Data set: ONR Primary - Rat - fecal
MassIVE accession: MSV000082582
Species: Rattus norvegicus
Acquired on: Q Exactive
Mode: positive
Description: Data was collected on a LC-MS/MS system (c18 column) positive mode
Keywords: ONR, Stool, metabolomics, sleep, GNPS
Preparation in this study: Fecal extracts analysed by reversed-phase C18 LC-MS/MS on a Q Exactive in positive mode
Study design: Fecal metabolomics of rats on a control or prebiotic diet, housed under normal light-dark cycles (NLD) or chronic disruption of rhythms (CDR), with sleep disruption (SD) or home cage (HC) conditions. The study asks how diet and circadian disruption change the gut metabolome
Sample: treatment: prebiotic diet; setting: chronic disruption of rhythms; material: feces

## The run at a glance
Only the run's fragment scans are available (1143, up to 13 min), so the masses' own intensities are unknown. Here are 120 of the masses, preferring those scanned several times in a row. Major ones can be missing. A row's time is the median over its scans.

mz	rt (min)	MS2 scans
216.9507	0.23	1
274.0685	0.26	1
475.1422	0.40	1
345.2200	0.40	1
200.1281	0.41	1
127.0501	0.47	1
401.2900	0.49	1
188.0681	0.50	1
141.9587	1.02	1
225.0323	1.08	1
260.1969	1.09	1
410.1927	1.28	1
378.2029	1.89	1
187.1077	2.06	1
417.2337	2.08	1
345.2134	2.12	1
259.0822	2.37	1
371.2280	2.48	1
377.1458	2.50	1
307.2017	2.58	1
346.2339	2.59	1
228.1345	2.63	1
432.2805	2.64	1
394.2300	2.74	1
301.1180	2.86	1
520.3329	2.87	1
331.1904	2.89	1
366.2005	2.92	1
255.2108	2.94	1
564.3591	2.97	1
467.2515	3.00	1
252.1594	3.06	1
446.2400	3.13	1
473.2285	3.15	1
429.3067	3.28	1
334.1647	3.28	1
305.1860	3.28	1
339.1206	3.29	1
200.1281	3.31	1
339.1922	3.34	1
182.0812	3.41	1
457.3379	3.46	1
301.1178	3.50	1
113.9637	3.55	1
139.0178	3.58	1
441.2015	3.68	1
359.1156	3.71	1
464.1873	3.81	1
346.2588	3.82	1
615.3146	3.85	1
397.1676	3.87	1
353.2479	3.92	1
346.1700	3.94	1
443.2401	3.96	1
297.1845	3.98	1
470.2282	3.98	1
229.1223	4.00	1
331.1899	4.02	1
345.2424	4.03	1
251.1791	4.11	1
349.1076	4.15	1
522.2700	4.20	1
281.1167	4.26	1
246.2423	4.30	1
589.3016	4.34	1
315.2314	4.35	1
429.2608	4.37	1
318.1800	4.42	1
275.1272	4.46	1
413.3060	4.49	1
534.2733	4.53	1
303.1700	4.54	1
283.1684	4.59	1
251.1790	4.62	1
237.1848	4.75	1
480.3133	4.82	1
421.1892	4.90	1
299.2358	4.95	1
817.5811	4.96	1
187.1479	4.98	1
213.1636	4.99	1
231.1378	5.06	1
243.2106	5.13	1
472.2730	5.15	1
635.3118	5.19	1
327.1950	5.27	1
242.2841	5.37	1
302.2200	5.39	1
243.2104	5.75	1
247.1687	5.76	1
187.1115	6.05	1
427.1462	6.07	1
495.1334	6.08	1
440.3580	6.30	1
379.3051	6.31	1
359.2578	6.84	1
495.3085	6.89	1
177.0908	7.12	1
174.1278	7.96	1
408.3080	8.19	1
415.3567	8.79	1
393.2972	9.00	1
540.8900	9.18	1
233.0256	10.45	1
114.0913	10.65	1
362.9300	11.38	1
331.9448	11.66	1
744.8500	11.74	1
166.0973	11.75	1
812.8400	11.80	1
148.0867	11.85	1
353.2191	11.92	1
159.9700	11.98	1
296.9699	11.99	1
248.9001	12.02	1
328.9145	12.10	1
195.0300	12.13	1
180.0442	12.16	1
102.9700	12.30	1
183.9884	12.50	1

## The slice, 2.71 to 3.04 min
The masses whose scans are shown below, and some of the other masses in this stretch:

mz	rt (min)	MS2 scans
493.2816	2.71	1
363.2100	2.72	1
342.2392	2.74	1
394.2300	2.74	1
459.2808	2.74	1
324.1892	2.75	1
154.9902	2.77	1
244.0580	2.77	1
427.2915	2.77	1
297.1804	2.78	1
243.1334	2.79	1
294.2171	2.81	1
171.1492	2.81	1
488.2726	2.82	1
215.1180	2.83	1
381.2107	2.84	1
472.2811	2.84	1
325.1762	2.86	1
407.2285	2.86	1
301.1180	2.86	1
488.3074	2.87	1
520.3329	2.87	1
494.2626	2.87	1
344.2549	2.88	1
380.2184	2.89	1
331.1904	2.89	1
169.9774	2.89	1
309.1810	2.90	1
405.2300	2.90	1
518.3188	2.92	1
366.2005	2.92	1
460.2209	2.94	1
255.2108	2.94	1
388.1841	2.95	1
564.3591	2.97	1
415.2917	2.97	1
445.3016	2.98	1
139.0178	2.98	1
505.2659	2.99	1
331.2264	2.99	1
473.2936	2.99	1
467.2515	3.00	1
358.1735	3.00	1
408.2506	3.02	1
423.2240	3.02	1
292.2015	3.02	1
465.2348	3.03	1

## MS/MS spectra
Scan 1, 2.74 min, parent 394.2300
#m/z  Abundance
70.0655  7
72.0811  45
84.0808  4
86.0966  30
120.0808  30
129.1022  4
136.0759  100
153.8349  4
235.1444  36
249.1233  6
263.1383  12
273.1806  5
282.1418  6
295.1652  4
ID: Fragments with one fitting formula: 136.0759 C8H10NO+, 120.0808 C8H10N+, 86.0966 C5H12N+, 72.0811 C4H10N+, 70.0655 C4H8N+. Often a marker: 136.0759 (tyrosine immonium), 120.0808 (phenylalanine immonium), 86.0966 (leucine or isoleucine immonium); isomers are possible.

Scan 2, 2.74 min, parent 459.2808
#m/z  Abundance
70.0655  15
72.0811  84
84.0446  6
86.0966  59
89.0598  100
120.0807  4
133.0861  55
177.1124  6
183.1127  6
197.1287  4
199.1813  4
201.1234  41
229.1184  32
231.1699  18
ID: Ion C21H39N4O7+, likely [M+H]+ of C21H38N4O7; structure open.
Peak assignments:
m/z 231.1699 C11H23N2O3+
m/z 229.1184 C10H17N2O4+
m/z 201.1234 C9H17N2O3+
m/z 183.1127 C9H15N2O2+
m/z 177.1124 C8H17O4+
m/z 133.0861 C6H13O3+
m/z 89.0598 C4H9O2+
m/z 86.0966 C5H12N+
m/z 84.0446 C4H6NO+
m/z 72.0811 C4H10N+
m/z 70.0655 C4H8N+

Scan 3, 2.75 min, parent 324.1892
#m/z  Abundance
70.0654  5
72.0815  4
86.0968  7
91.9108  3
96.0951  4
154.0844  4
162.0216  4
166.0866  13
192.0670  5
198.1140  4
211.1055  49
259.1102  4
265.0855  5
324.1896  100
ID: Best ion formula, uncertain: C14H27N3NaO4+.
Peak assignments:
m/z 324.1896 C14H27N3NaO4+ precursor
m/z 211.1055 C8H16N2NaO3+
m/z 166.0866 C9H12NO2+
m/z 154.0844 C6H13NNaO2+
m/z 86.0968 C5H12N+
m/z 72.0815 C4H10N+
m/z 70.0654 C4H8N+
Possible structures for C14H27N3O4 [M+Na]+ (probability):
Ile-Ala-Val, CCC(C)C(N)C(=O)NC(C)C(=O)NC(C(=O)O)C(C)C, p=0.08
Ile-Val-Ala, CCC(C)C(N)C(=O)NC(C(=O)NC(C)C(=O)O)C(C)C, p=0.05
Ile-Leu-Gly, CCC(C)C(N)C(=O)NC(CC(C)C)C(=O)NCC(=O)O, p=0.05
CCNC(=O)C(CCCC(=O)O)NC(=O)C(N)C(C)CC (in silico), p=0.03
other, p=0.79

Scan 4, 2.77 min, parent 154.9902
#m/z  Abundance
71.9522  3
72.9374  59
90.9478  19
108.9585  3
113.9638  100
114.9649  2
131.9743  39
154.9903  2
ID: Likely inorganic or metal-containing ion.

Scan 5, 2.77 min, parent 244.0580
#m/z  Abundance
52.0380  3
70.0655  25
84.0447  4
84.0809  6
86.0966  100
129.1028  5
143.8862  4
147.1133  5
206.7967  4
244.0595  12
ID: Best ion formula, uncertain: C11H11NNaO4+. This ion alone may not settle the call. Some main peaks are unassigned, so the spectrum may be mixed.

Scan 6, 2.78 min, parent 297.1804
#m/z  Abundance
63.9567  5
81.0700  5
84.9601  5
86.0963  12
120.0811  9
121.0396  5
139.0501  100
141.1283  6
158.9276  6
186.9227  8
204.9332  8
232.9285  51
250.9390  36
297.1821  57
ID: Best ion formula, uncertain: C15H25N2O4+. This ion alone may not settle the call.
Peak assignments:
m/z 297.1821 C15H25N2O4+ precursor
m/z 141.1283 C9H17O+
m/z 139.0501 C6H7N2O2+
m/z 121.0396 C6H5N2O+
m/z 120.0811 C8H10N+
m/z 86.0963 C5H12N+
m/z 81.0700 C6H9+

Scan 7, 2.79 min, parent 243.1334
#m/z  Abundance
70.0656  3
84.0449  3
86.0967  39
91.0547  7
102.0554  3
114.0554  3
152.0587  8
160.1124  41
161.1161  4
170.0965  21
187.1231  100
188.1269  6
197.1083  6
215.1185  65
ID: Fragments with one fitting formula: 91.0547 C7H7+, 86.0967 C5H12N+. Often a marker: 86.0967 (leucine or isoleucine immonium); isomers are possible.

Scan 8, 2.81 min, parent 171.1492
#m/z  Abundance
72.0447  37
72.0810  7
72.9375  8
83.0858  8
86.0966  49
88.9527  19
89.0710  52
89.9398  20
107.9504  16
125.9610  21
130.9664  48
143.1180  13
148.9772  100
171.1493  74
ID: Best ion formula, uncertain: C9H19N2O+.

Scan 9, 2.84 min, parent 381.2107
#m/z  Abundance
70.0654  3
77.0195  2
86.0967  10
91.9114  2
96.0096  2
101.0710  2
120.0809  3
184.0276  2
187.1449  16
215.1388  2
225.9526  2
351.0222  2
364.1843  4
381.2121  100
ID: Best ion formula, uncertain: C16H30N4NaO5+. A better scan would help confirm this.
Peak assignments:
m/z 381.2121 C16H30N4NaO5+ precursor
m/z 364.1843 C16H27N3NaO5+
m/z 215.1388 C10H19N2O3+
m/z 120.0809 C8H10N+
m/z 101.0710 C4H9N2O+
m/z 86.0967 C5H12N+
m/z 70.0654 C4H8N+

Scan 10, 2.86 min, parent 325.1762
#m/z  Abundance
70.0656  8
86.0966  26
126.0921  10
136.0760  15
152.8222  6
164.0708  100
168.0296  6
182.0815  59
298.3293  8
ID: Fragments with one fitting formula: 136.0760 C8H10NO+, 86.0966 C5H12N+, 70.0656 C4H8N+. Often a marker: 136.0760 (tyrosine immonium), 86.0966 (leucine or isoleucine immonium); isomers are possible. Tentative formulas, best first: C16H25N2O5+, score 0.34.

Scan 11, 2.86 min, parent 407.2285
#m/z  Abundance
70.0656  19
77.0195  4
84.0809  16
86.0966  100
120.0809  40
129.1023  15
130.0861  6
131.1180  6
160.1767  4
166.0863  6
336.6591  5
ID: Ion C20H31N4O5+, likely [M+H]+ of C20H30N4O5; structure open.
Peak assignments:
m/z 166.0863 C9H12NO2+
m/z 131.1180 C6H15N2O+
m/z 130.0861 C6H12NO2+
m/z 129.1023 C6H13N2O+
m/z 120.0809 C8H10N+
m/z 86.0966 C5H12N+
m/z 84.0809 C5H10N+
m/z 70.0656 C4H8N+
Possible structures for C20H30N4O5 [M+H]+ (probability):
Leu-Gln-Phe, CC(C)CC(N)C(=O)NC(CCC(N)=O)C(=O)NC(Cc1ccccc1)C(=O)O, p=0.27
Ile-Gln-Phe, CCC(C)C(N)C(=O)NC(CCC(N)=O)C(=O)NC(Cc1ccccc1)C(=O)O, p=0.03
other, p=0.70

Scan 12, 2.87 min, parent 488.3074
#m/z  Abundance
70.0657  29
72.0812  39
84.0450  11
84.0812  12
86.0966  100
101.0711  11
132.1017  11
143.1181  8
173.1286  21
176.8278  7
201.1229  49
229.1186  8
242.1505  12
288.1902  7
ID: Best ion formula, uncertain: C22H42N5O7+.
Peak assignments:
m/z 242.1505 C11H20N3O3+
m/z 229.1186 C10H17N2O4+
m/z 201.1229 C9H17N2O3+
m/z 173.1286 C8H17N2O2+
m/z 143.1181 C7H15N2O+
m/z 132.1017 C6H14NO2+
m/z 101.0711 C4H9N2O+
m/z 86.0966 C5H12N+
m/z 84.0812 C5H10N+
m/z 84.0450 C4H6NO+
m/z 72.0812 C4H10N+
m/z 70.0657 C4H8N+

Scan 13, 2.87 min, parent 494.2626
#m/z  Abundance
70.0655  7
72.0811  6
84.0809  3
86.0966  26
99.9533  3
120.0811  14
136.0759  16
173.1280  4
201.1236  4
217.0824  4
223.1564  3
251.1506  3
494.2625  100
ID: Ion C26H37N3NaO5+, likely [M+Na]+ of C26H37N3O5; structure open. Class: Phenols. This ion alone may not settle the call.
Peak assignments:
m/z 494.2625 C26H37N3NaO5+ precursor
m/z 223.1564 C13H21NO2+•
m/z 217.0824 C8H13N2O5+
m/z 201.1236 C9H17N2O3+
m/z 173.1280 C8H17N2O2+
m/z 136.0759 C8H10NO+
m/z 120.0811 C8H10N+
m/z 86.0966 C5H12N+
m/z 84.0809 C5H10N+
m/z 72.0811 C4H10N+
m/z 70.0655 C4H8N+

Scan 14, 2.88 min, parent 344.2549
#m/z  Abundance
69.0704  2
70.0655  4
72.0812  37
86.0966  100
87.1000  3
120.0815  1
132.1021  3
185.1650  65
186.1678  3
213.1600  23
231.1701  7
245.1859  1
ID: Ion C17H34N3O4+, likely [M+H]+ of C17H33N3O4; structure open. Class: Polypeptides.
Peak assignments:
m/z 231.1701 C11H23N2O3+
m/z 213.1600 C11H21N2O2+
m/z 185.1650 C10H21N2O+
m/z 86.0966 C5H12N+
m/z 72.0812 C4H10N+
Possible structures for C17H33N3O4 [M+H]+ (probability):
Val-Ile-Ile, CCC(C)C(NC(=O)C(NC(=O)C(N)C(C)C)C(C)CC)C(=O)O, p=0.06
Val-Ile-Leu, CCC(C)C(NC(=O)C(N)C(C)C)C(=O)NC(CC(C)C)C(=O)O, p=0.04
Val-Leu-Ile, CCC(C)C(NC(=O)C(CC(C)C)NC(=O)C(N)C(C)C)C(=O)O, p=0.03
other, p=0.87

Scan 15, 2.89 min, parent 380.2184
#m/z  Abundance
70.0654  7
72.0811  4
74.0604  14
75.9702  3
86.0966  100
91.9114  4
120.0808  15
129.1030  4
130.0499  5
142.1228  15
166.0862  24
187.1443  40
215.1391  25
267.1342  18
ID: [M+H]+ of C19H29N3O5; a weak lead is Ile-Thr-Phe, CCC(C)C(N)C(=O)NC(C(=O)NC(Cc1ccccc1)C(=O)O)C(C)O or something close to it. Class: Polypeptides.
Peak assignments:
m/z 267.1342 C13H19N2O4+
m/z 215.1391 C10H19N2O3+
m/z 187.1443 C9H19N2O2+
m/z 166.0862 C9H12NO2+
m/z 142.1228 C8H16NO+
m/z 130.0499 C5H8NO3+
m/z 120.0808 C8H10N+
m/z 86.0966 C5H12N+
m/z 74.0604 C3H8NO+
m/z 70.0654 C4H8N+

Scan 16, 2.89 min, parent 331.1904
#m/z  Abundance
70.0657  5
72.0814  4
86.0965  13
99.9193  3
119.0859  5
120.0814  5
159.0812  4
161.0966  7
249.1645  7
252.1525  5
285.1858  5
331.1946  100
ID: Precursor loses CH2O2 to 285.1858. Fragments with one fitting formula: 120.0814 C8H10N+, 119.0859 C9H11+, 86.0965 C5H12N+, 72.0814 C4H10N+, 70.0657 C4H8N+. Often a marker: 120.0814 (phenylalanine immonium), 86.0965 (leucine or isoleucine immonium), 70.0657 (proline immonium); isomers are possible.

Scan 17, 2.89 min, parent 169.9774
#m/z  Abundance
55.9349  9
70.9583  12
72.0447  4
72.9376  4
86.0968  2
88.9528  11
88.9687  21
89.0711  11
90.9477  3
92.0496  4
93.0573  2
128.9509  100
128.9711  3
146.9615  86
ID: Likely inorganic or metal-containing ion.

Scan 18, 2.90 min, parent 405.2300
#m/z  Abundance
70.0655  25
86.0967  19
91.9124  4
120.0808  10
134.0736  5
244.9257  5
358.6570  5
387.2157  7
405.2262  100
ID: Tentative formulas, best first: C23H34ClN2O2+, score 0.52. Top candidate: [M+H]+ of C23H33ClN2O2. Assuming C23H34ClN2O2+: fragment formulas: 134.0736 C6H13ClN+, 120.0808 C8H10N+, 86.0967 C5H12N+, 70.0655 C4H8N+.

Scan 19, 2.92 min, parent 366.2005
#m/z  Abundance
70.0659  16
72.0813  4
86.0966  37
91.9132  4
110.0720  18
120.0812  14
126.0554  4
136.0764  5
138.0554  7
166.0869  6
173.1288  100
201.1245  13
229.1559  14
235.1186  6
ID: [M+H]+ of C18H27N3O5; a weak lead is Ser-Leu-Phe, CC(C)CC(NC(=O)C(N)CO)C(=O)NC(Cc1ccccc1)C(=O)O or something close to it. Class: Polypeptides.
Peak assignments:
m/z 173.1288 C8H17N2O2+
m/z 166.0869 C9H12NO2+
m/z 138.0554 C7H8NO2+
m/z 136.0764 C8H10NO+
m/z 120.0812 C8H10N+
m/z 110.0720 C5H8N3+
m/z 86.0966 C5H12N+
m/z 70.0659 C4H8N+
Possible structures for C18H27N3O5 [M+H]+ (probability):
Ser-Leu-Phe, CC(C)CC(NC(=O)C(N)CO)C(=O)NC(Cc1ccccc1)C(=O)O, p=0.26
Ser-Ile-Phe, CCC(C)C(NC(=O)C(N)CO)C(=O)NC(Cc1ccccc1)C(=O)O, p=0.07
other, p=0.67

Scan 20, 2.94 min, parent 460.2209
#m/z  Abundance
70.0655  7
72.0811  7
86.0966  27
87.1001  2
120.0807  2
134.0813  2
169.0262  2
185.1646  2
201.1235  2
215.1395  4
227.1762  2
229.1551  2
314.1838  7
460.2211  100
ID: Best ion formula, uncertain: C25H31N3NaO4+. A better scan would help confirm this.
Peak assignments:
m/z 460.2211 C25H31N3NaO4+ precursor
m/z 314.1838 C16H25N3NaO2+
m/z 229.1551 C11H21N2O3+
m/z 215.1395 C10H19N2O3+
m/z 201.1235 C9H17N2O3+
m/z 185.1646 C10H21N2O+
m/z 169.0262 C9H6NaO2+
m/z 134.0813 C5H12NO3+
m/z 120.0807 C8H10N+
m/z 86.0966 C5H12N+
m/z 72.0811 C4H10N+
m/z 70.0655 C4H8N+

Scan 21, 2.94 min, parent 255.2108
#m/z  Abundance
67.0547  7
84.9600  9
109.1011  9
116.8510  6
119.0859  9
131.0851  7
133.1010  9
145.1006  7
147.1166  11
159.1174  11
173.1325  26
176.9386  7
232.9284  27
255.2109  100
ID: Composition C19H27+; not identified further.
Peak assignments:
m/z 255.2109 C19H27+ precursor
m/z 173.1325 C13H17+
m/z 159.1174 C12H15+
m/z 147.1166 C11H15+
m/z 145.1006 C11H13+
m/z 133.1010 C10H13+
m/z 131.0851 C10H11+
m/z 119.0859 C9H11+
m/z 109.1011 C8H13+
m/z 67.0547 C5H7+
Possible structures for C19H30O2 [M+H-2H2O]+ (probability):
CC12C=CCC1C1C(O)CC3CC(O)CCC3(C)C1CC2, p=0.07
CC12C=CC3C(CCC4CC(O)CCC43C)C1CCC2O, p=0.05
Cetadiol, CC12CCC3C(CC=C4CC(O)CCC43C)C1CC(O)C2, p=0.03
other, p=0.85

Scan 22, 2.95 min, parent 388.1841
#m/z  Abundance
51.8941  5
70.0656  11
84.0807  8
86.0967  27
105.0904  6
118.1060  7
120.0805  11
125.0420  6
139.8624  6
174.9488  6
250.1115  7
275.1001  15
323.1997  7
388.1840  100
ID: [M+Na]+ of C18H27N3O5; a weak lead is Ser-Leu-Phe, CC(C)CC(NC(=O)C(N)CO)C(=O)NC(Cc1ccccc1)C(=O)O or something close to it. Class: Polypeptides. This ion alone may not settle the call.
Peak assignments:
m/z 388.1840 C18H27N3NaO5+ precursor
m/z 275.1001 C12H16N2NaO4+
m/z 120.0805 C8H10N+
m/z 105.0904 C5H13O2+
m/z 86.0967 C5H12N+
m/z 84.0807 C5H10N+
m/z 70.0656 C4H8N+

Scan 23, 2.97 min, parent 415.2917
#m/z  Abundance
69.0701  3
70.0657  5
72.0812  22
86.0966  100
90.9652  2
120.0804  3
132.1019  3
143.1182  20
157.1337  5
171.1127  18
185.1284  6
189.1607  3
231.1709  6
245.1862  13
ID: [M+H]+ of C20H38N4O5; a weak lead is CC(C)CC(NC(=O)C(CC(C)C)NC(=O)C(NC(=O)C(C)N)C(C)C)C(=O)O or something close to it. Class: Polypeptides.
Peak assignments:
m/z 245.1862 C12H25N2O3+
m/z 231.1709 C11H23N2O3+
m/z 185.1284 C9H17N2O2+
m/z 171.1127 C8H15N2O2+
m/z 157.1337 C8H17N2O+
m/z 143.1182 C7H15N2O+
m/z 86.0966 C5H12N+
m/z 72.0812 C4H10N+
m/z 70.0657 C4H8N+

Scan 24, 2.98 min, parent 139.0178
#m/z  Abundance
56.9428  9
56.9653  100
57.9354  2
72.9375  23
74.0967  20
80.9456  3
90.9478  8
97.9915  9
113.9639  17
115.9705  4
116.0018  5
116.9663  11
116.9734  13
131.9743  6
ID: Likely inorganic or metal-containing ion.

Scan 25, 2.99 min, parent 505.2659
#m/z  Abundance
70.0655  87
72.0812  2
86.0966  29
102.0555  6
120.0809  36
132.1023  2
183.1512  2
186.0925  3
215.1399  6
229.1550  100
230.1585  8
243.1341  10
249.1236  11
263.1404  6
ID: Best ion formula, uncertain: C25H37N4O7+.
Peak assignments:
m/z 249.1236 C13H17N2O3+
m/z 243.1341 C11H19N2O4+
m/z 229.1550 C11H21N2O3+
m/z 215.1399 C10H19N2O3+
m/z 120.0809 C8H10N+
m/z 102.0555 C4H8NO2+
m/z 86.0966 C5H12N+
m/z 70.0655 C4H8N+

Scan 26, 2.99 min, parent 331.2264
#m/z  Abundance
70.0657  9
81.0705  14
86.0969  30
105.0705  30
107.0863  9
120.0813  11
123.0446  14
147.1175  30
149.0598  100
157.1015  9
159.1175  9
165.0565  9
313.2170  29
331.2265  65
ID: Precursor loses H2O to 313.2170. Fragments with one fitting formula: 159.1175 C12H15+, 157.1015 C12H13+, 147.1175 C11H15+, 123.0446 C7H7O2+, 120.0813 C8H10N+, 105.0705 C8H9+, 86.0969 C5H12N+, 81.0705 C6H9+, 70.0657 C4H8N+. Often a marker: 86.0969 (leucine or isoleucine immonium); isomers are possible.

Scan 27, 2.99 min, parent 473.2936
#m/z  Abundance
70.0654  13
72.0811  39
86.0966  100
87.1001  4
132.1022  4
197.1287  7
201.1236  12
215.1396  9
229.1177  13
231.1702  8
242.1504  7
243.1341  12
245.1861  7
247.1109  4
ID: Fragments with one fitting formula: 86.0966 C5H12N+, 72.0811 C4H10N+, 70.0654 C4H8N+. Often a marker: 86.0966 (leucine or isoleucine immonium); isomers are possible.

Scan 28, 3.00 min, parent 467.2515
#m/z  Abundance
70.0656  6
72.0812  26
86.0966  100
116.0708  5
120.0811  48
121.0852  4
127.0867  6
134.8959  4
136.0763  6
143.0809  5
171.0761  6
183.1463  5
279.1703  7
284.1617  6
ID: Best ion formula, uncertain: C22H35N4O7+.
Peak assignments:
m/z 279.1703 C15H23N2O3+
m/z 171.0761 C7H11N2O3+
m/z 143.0809 C6H11N2O2+
m/z 136.0763 C8H10NO+
m/z 127.0867 C6H11N2O+
m/z 120.0811 C8H10N+
m/z 116.0708 C5H10NO2+
m/z 86.0966 C5H12N+
m/z 72.0812 C4H10N+
m/z 70.0656 C4H8N+

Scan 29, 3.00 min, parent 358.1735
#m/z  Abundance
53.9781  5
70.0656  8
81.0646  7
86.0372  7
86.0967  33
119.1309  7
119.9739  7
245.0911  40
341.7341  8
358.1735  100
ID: Composition C17H25N3NaO4+; not identified further. This ion alone may not settle the call.

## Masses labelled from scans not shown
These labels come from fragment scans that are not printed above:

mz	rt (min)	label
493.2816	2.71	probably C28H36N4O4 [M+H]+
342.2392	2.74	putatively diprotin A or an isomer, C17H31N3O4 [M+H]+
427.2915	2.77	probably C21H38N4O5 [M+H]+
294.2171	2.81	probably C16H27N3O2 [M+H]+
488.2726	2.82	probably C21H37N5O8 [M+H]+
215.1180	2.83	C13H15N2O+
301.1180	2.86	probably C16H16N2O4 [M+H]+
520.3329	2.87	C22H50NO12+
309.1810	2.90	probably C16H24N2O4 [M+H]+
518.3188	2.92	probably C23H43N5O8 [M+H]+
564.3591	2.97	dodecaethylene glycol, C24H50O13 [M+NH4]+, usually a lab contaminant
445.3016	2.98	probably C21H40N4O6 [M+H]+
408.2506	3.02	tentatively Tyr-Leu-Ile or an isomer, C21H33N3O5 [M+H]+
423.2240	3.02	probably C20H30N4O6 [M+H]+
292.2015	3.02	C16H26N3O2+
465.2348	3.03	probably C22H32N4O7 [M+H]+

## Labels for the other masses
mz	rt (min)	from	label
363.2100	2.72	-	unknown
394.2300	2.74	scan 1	unknown
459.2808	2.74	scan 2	probably C21H38N4O7 [M+H]+
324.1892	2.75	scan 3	tentatively C14H27N3NaO4+
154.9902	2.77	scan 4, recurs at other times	probably an inorganic or metal-containing ion (perhaps background, or a peak's tail)
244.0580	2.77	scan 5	tentatively C11H11NNaO4+ (the spectrum may be mixed)
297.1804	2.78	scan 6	tentatively C15H25N2O4+
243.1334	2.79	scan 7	unknown
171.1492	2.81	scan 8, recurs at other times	tentatively C9H19N2O+ (perhaps background, or a peak's tail)
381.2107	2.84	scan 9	tentatively C16H30N4NaO5+
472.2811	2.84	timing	probably [M+H]+ of the molecule that gives 494.2626 (C26H37N3O5)
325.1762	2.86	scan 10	unknown
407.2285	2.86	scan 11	probably C20H30N4O5 [M+H]+
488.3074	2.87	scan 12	tentatively C22H42N5O7+
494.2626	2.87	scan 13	probably C26H37N3O5 [M+Na]+
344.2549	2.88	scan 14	probably C17H33N3O4 [M+H]+
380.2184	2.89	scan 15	tentatively Ile-Thr-Phe or an isomer, C19H29N3O5 [M+H]+
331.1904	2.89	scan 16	unknown
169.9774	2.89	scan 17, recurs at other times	probably an inorganic or metal-containing ion (perhaps background, or a peak's tail)
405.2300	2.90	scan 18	unknown
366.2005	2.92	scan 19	tentatively Ser-Leu-Phe or an isomer, C18H27N3O5 [M+H]+
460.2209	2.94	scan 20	tentatively C25H31N3NaO4+
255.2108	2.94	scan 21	C19H27+
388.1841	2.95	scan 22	tentatively Ser-Leu-Phe or an isomer, C18H27N3O5 [M+Na]+
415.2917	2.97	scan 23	tentatively CC(C)CC(NC(=O)C(CC(C)C)NC(=O)C(NC(=O)C(C)N)C(C)C)C(=O)O or an isomer, C20H38N4O5 [M+H]+
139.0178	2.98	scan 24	probably an inorganic or metal-containing ion
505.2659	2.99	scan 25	tentatively C25H37N4O7+
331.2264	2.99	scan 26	unknown
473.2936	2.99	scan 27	unknown
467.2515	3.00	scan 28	tentatively C22H35N4O7+
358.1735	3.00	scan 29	probably C17H25N3NaO4+

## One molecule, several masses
- At 2.87 min, 2 masses probably come from one molecule, C26H37N3O5: 494.2626 [M+Na]+ and 472.2811 [M+H]+.